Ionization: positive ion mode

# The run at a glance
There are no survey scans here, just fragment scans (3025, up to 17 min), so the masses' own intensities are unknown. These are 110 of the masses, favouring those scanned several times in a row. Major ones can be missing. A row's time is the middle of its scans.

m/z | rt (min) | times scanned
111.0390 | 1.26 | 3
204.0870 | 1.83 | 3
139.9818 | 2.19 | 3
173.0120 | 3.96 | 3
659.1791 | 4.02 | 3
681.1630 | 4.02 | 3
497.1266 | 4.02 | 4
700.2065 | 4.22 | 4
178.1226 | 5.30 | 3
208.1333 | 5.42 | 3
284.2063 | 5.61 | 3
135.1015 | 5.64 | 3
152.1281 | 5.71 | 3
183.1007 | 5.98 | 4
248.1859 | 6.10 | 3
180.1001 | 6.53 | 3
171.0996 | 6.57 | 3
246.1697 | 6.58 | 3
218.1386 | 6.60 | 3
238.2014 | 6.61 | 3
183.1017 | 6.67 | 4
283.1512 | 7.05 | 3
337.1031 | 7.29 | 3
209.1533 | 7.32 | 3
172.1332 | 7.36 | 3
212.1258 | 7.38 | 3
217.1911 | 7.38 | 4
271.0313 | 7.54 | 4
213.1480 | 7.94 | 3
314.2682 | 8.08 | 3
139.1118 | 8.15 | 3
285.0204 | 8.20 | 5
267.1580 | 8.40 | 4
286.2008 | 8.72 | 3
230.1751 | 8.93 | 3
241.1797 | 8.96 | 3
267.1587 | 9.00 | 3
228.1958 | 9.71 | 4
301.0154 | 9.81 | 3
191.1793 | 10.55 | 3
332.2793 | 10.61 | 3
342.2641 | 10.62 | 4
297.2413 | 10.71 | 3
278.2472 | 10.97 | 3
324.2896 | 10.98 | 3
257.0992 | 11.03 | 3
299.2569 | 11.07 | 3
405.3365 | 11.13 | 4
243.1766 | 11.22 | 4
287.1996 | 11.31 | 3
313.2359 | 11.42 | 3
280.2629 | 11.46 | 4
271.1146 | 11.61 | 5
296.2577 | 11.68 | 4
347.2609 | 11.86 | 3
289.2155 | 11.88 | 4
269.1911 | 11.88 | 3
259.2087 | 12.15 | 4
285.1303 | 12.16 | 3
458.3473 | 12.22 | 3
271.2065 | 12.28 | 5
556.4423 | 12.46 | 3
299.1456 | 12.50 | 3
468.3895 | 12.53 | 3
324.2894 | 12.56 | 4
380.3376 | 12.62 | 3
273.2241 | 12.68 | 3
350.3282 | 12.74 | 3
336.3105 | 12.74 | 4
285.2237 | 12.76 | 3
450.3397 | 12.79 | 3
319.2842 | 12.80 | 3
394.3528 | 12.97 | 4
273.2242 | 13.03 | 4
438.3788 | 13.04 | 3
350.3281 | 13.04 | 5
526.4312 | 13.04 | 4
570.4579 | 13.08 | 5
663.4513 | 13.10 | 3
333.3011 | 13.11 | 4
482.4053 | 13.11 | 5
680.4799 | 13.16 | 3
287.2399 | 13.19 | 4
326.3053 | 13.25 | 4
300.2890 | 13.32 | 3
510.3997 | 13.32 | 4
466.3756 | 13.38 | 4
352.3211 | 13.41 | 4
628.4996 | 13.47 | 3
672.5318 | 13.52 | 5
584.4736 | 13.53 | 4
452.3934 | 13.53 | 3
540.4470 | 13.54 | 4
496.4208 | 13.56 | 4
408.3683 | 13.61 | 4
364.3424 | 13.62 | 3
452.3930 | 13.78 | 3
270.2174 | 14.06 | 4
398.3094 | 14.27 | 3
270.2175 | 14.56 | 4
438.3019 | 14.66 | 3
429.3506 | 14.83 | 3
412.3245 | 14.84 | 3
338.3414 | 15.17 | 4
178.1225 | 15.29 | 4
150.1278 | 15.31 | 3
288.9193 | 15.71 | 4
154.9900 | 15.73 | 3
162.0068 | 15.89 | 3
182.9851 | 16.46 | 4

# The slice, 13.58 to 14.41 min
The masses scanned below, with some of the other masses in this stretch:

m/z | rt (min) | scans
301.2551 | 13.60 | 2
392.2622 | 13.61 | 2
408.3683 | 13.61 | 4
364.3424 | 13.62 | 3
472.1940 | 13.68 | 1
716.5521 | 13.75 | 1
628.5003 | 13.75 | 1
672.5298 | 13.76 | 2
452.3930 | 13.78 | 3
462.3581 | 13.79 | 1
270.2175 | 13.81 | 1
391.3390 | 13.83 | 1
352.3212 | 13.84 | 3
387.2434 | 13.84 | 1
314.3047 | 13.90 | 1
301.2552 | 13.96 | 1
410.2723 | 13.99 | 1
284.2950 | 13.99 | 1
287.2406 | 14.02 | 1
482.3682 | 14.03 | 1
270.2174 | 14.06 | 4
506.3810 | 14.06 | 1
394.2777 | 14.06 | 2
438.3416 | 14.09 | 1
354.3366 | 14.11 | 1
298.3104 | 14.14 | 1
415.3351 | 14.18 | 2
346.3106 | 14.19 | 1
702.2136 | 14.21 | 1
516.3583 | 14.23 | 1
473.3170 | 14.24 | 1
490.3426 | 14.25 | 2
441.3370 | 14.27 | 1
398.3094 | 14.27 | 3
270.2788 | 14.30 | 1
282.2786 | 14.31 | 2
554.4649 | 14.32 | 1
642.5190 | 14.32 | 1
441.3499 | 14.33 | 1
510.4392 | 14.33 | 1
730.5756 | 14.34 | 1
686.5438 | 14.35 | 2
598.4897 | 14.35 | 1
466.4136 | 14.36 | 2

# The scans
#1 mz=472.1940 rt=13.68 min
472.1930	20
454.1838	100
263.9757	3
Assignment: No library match. Ranked ion formulas (unconfirmed): C23H31NNaO8+, score 0.63; C18H35NO11P+, score 0.36. Top candidate: [M+Na]+ of C23H31NO8. Mass differences fit H2O to 454.1838.

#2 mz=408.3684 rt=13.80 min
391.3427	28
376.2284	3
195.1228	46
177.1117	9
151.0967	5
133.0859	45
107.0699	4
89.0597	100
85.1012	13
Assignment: Peaks explained: 391.3427 C22H47O5+, 195.1228 C8H19O5+. Tentatively 2-[2-[2-(2-tetradecoxyethoxy)ethoxy]ethoxy]ethanol, CCCCCCCCCCCCCCOCCOCCOCCOCCO or a related isomer (C22H46O5, [M+NH4]+). Class: Organooxygen compounds.

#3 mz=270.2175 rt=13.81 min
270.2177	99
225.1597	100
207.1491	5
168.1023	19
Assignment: Assigned ions: 225.1597 C12H21N2O2+, 168.1023 C9H14NO2+. Likely formula C14H27N3O2 ([M+H]+, ion C14H28N3O2+).

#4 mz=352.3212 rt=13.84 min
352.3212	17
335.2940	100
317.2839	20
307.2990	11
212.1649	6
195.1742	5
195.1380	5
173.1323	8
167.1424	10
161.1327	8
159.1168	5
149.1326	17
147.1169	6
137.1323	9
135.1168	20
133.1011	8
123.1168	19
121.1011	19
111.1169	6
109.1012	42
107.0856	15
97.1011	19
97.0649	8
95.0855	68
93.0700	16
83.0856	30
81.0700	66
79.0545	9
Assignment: Fragments: 335.2940 C22H39O2+, 95.0855 C7H11+. Likely formula C22H38O2 ([M+NH4]+, ion C22H42NO2+).

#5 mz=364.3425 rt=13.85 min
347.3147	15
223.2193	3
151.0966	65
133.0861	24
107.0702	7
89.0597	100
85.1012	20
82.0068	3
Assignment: Fragment formulas: 347.3147 C20H43O4+, 151.0966 C6H15O4+, 107.0702 C4H11O3+, 85.1012 C6H13+. Tentatively 2-[2-(2-tetradecoxyethoxy)ethoxy]ethanol, CCCCCCCCCCCCCCOCCOCCOCCO or a related isomer (C20H42O4, [M+NH4]+). Class: Organooxygen compounds.

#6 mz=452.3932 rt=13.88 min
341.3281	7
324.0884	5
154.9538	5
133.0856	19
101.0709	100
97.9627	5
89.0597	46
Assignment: Ion formula C24H54NO6+; adduct and structure open. A better scan would help confirm this. Some main peaks are unassigned, so the spectrum may be mixed.

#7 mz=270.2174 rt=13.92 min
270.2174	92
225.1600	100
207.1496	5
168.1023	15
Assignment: Fragment formulas: 225.1600 C12H21N2O2+, 207.1496 C12H19N2O+, 168.1023 C9H14NO2+. Likely formula C14H27N3O2 ([M+H]+, ion C14H28N3O2+).

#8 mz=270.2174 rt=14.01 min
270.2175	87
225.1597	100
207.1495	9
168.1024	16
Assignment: Peaks explained: 225.1597 C12H21N2O2+, 207.1495 C12H19N2O+, 168.1024 C9H14NO2+. Likely formula C14H27N3O2 ([M+H]+, ion C14H28N3O2+).

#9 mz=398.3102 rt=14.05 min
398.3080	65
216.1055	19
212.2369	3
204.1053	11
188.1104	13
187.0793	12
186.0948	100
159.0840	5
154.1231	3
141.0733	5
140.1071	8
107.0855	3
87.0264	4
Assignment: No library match. Ranked ion formulas (unconfirmed): C23H44NO2S+, score 0.49.

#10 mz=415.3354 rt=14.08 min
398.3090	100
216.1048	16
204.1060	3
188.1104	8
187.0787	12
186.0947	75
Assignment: Best ion formula, uncertain: C23H47N2O2S+.

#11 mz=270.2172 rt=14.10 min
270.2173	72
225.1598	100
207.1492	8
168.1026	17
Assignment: Likely formula C14H27N3O2 ([M+H]+, ion C14H28N3O2+).

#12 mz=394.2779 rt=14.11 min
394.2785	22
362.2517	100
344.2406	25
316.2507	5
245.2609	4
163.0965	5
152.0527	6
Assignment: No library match. Ranked ion formulas (unconfirmed): C23H40NO2S+, score 0.08. Mass differences fit CH4O to 362.2517.

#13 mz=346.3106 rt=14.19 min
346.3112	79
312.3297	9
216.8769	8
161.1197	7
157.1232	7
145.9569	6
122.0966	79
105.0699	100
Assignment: Peaks explained: 122.0966 C8H12N+, 105.0699 C8H9+. Tentatively N-(2-phenylethyl)pentadecanamide, CCCCCCCCCCCCCCC(=O)NCCc1ccccc1 or a related isomer (C23H39NO, [M+H]+).

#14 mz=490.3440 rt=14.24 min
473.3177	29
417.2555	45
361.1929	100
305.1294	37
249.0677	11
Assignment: Peaks explained: 417.2555 C25H38O3P+, 361.1929 C21H30O3P+, 305.1294 C17H22O3P+. Best ion formula, uncertain: C29H49NO3P+. Class: Benzene and substituted derivatives.

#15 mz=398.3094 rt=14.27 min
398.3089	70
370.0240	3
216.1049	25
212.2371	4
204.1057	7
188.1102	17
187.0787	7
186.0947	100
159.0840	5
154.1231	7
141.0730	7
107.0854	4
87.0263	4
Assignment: Best ion formula, uncertain: C23H44NO2S+. Another ion of the same compound would help confirm this.

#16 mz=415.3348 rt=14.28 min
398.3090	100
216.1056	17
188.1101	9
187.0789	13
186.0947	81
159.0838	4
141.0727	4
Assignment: Assigned ions: 398.3090 C23H44NO2S+, 216.1056 C10H18NO2S+, 186.0947 C9H16NOS+. Best ion formula, uncertain: C23H47N2O2S+.

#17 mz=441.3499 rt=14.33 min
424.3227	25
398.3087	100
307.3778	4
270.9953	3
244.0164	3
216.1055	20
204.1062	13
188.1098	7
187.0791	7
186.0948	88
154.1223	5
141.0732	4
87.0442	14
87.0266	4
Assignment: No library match. Ranked ion formulas (unconfirmed): C25H49N2O2S+, score 0.46. Mass differences fit NH3 to 424.3227. Small ions: 87.0442 C4H7O2+.

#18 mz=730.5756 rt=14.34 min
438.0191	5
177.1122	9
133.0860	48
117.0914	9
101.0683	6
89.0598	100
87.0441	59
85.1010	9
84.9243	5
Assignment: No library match. No confident formula. Small ions: 117.0914 C6H13O2+, 89.0598 C4H9O2+, 87.0441 C4H7O2+, 85.1010 C6H13+. Possible markers: 89.0598 (polyethylene glycol unit).

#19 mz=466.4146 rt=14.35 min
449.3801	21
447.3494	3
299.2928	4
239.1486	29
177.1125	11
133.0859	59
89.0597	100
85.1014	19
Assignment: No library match. No confident formula. Small ions: 89.0597 C4H9O2+, 85.1014 C6H13+. Possible markers: 89.0597 (polyethylene glycol unit).

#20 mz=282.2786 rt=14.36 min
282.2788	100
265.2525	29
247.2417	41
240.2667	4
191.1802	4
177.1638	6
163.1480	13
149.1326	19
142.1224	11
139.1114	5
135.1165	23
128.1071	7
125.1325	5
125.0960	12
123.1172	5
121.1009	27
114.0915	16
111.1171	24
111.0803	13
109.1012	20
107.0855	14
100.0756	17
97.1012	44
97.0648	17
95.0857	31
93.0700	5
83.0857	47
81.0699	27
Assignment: A weak lead: FA 18:1 amide, C18H35NO, [M+H]+.

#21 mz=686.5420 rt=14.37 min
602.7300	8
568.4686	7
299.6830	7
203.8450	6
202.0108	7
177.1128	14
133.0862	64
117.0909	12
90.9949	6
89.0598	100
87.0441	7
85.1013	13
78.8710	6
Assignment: Tentatively CCCCCCCCCCCCCCCOCCOCCOCCOCCOCCOCCOCCOCCOCCOCCO or a related isomer (C35H72O11, [M+NH4]+). Class: Organooxygen compounds. A better scan would help confirm this.

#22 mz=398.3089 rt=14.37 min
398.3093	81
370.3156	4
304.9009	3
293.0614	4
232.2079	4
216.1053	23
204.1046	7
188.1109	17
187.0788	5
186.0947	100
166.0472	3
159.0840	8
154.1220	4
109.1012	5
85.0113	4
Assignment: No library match. Ranked ion formulas (unconfirmed): C23H44NO2S+, score 0.26.

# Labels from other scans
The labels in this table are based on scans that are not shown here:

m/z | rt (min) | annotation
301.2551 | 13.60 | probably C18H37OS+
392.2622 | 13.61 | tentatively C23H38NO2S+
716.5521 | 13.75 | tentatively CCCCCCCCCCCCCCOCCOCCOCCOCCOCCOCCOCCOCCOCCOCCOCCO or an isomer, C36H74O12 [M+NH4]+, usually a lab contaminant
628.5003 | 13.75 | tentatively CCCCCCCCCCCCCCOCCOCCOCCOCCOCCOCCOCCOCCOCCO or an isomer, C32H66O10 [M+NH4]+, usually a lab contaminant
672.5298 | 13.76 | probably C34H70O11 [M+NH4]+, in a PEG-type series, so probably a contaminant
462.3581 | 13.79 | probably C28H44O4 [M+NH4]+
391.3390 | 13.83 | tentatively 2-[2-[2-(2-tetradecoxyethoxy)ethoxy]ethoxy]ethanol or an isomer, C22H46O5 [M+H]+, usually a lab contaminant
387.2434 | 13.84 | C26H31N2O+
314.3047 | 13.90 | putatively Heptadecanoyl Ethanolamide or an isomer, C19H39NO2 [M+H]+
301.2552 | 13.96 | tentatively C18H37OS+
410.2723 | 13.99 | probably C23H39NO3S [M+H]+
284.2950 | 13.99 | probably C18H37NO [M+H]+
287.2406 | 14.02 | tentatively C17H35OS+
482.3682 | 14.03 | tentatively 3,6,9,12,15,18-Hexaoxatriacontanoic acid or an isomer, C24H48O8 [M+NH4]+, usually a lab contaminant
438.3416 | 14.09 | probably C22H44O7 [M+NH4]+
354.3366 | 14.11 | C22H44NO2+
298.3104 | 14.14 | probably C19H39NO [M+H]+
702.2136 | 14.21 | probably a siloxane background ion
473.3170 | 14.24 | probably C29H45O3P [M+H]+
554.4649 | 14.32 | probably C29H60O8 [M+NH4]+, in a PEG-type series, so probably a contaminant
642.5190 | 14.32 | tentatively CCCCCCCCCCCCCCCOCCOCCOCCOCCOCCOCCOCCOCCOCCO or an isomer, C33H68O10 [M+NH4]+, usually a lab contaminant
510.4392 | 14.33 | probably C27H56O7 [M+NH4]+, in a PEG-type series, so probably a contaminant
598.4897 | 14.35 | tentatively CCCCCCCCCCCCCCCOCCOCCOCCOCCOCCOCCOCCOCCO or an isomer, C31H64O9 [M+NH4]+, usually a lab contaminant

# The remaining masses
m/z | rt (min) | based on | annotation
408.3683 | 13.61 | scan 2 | tentatively 2-[2-[2-(2-tetradecoxyethoxy)ethoxy]ethoxy]ethanol or an isomer, C22H46O5 [M+NH4]+, usually a lab contaminant
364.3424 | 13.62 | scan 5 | tentatively 2-[2-(2-tetradecoxyethoxy)ethoxy]ethanol or an isomer, C20H42O4 [M+NH4]+, usually a lab contaminant
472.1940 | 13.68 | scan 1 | not assigned
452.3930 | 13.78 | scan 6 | probably C24H54NO6+ (the spectrum may be mixed), in a PEG-type series, so probably a contaminant
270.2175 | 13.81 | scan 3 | probably C14H27N3O2 [M+H]+
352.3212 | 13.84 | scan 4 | probably C22H38O2 [M+NH4]+
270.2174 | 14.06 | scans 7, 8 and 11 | probably C14H27N3O2 [M+H]+
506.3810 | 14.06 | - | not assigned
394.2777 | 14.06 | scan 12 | not assigned
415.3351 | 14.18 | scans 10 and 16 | tentatively C23H47N2O2S+
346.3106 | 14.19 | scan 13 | tentatively N-(2-phenylethyl)pentadecanamide or an isomer, C23H39NO [M+H]+
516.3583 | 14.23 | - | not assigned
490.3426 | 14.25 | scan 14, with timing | probably [M+NH4]+ of the molecule that gives 473.3170 (C29H45O3P)
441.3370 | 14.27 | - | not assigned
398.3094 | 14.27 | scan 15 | tentatively C23H44NO2S+
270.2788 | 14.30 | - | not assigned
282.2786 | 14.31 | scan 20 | tentatively FA 18:1 amide, C18H35NO [M+H]+, usually a lab contaminant
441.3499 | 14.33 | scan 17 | not assigned
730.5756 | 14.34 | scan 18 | not assigned
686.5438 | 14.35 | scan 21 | tentatively CCCCCCCCCCCCCCCOCCOCCOCCOCCOCCOCCOCCOCCOCCOCCO or an isomer, C35H72O11 [M+NH4]+, usually a lab contaminant
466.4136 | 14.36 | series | probably an ethoxylated polymer, one of a series with steps of C2H4O

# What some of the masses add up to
- At 14.24 min, 2 masses probably come from one molecule, C29H45O3P: 473.3170 [M+H]+ and 490.3426 [M+NH4]+.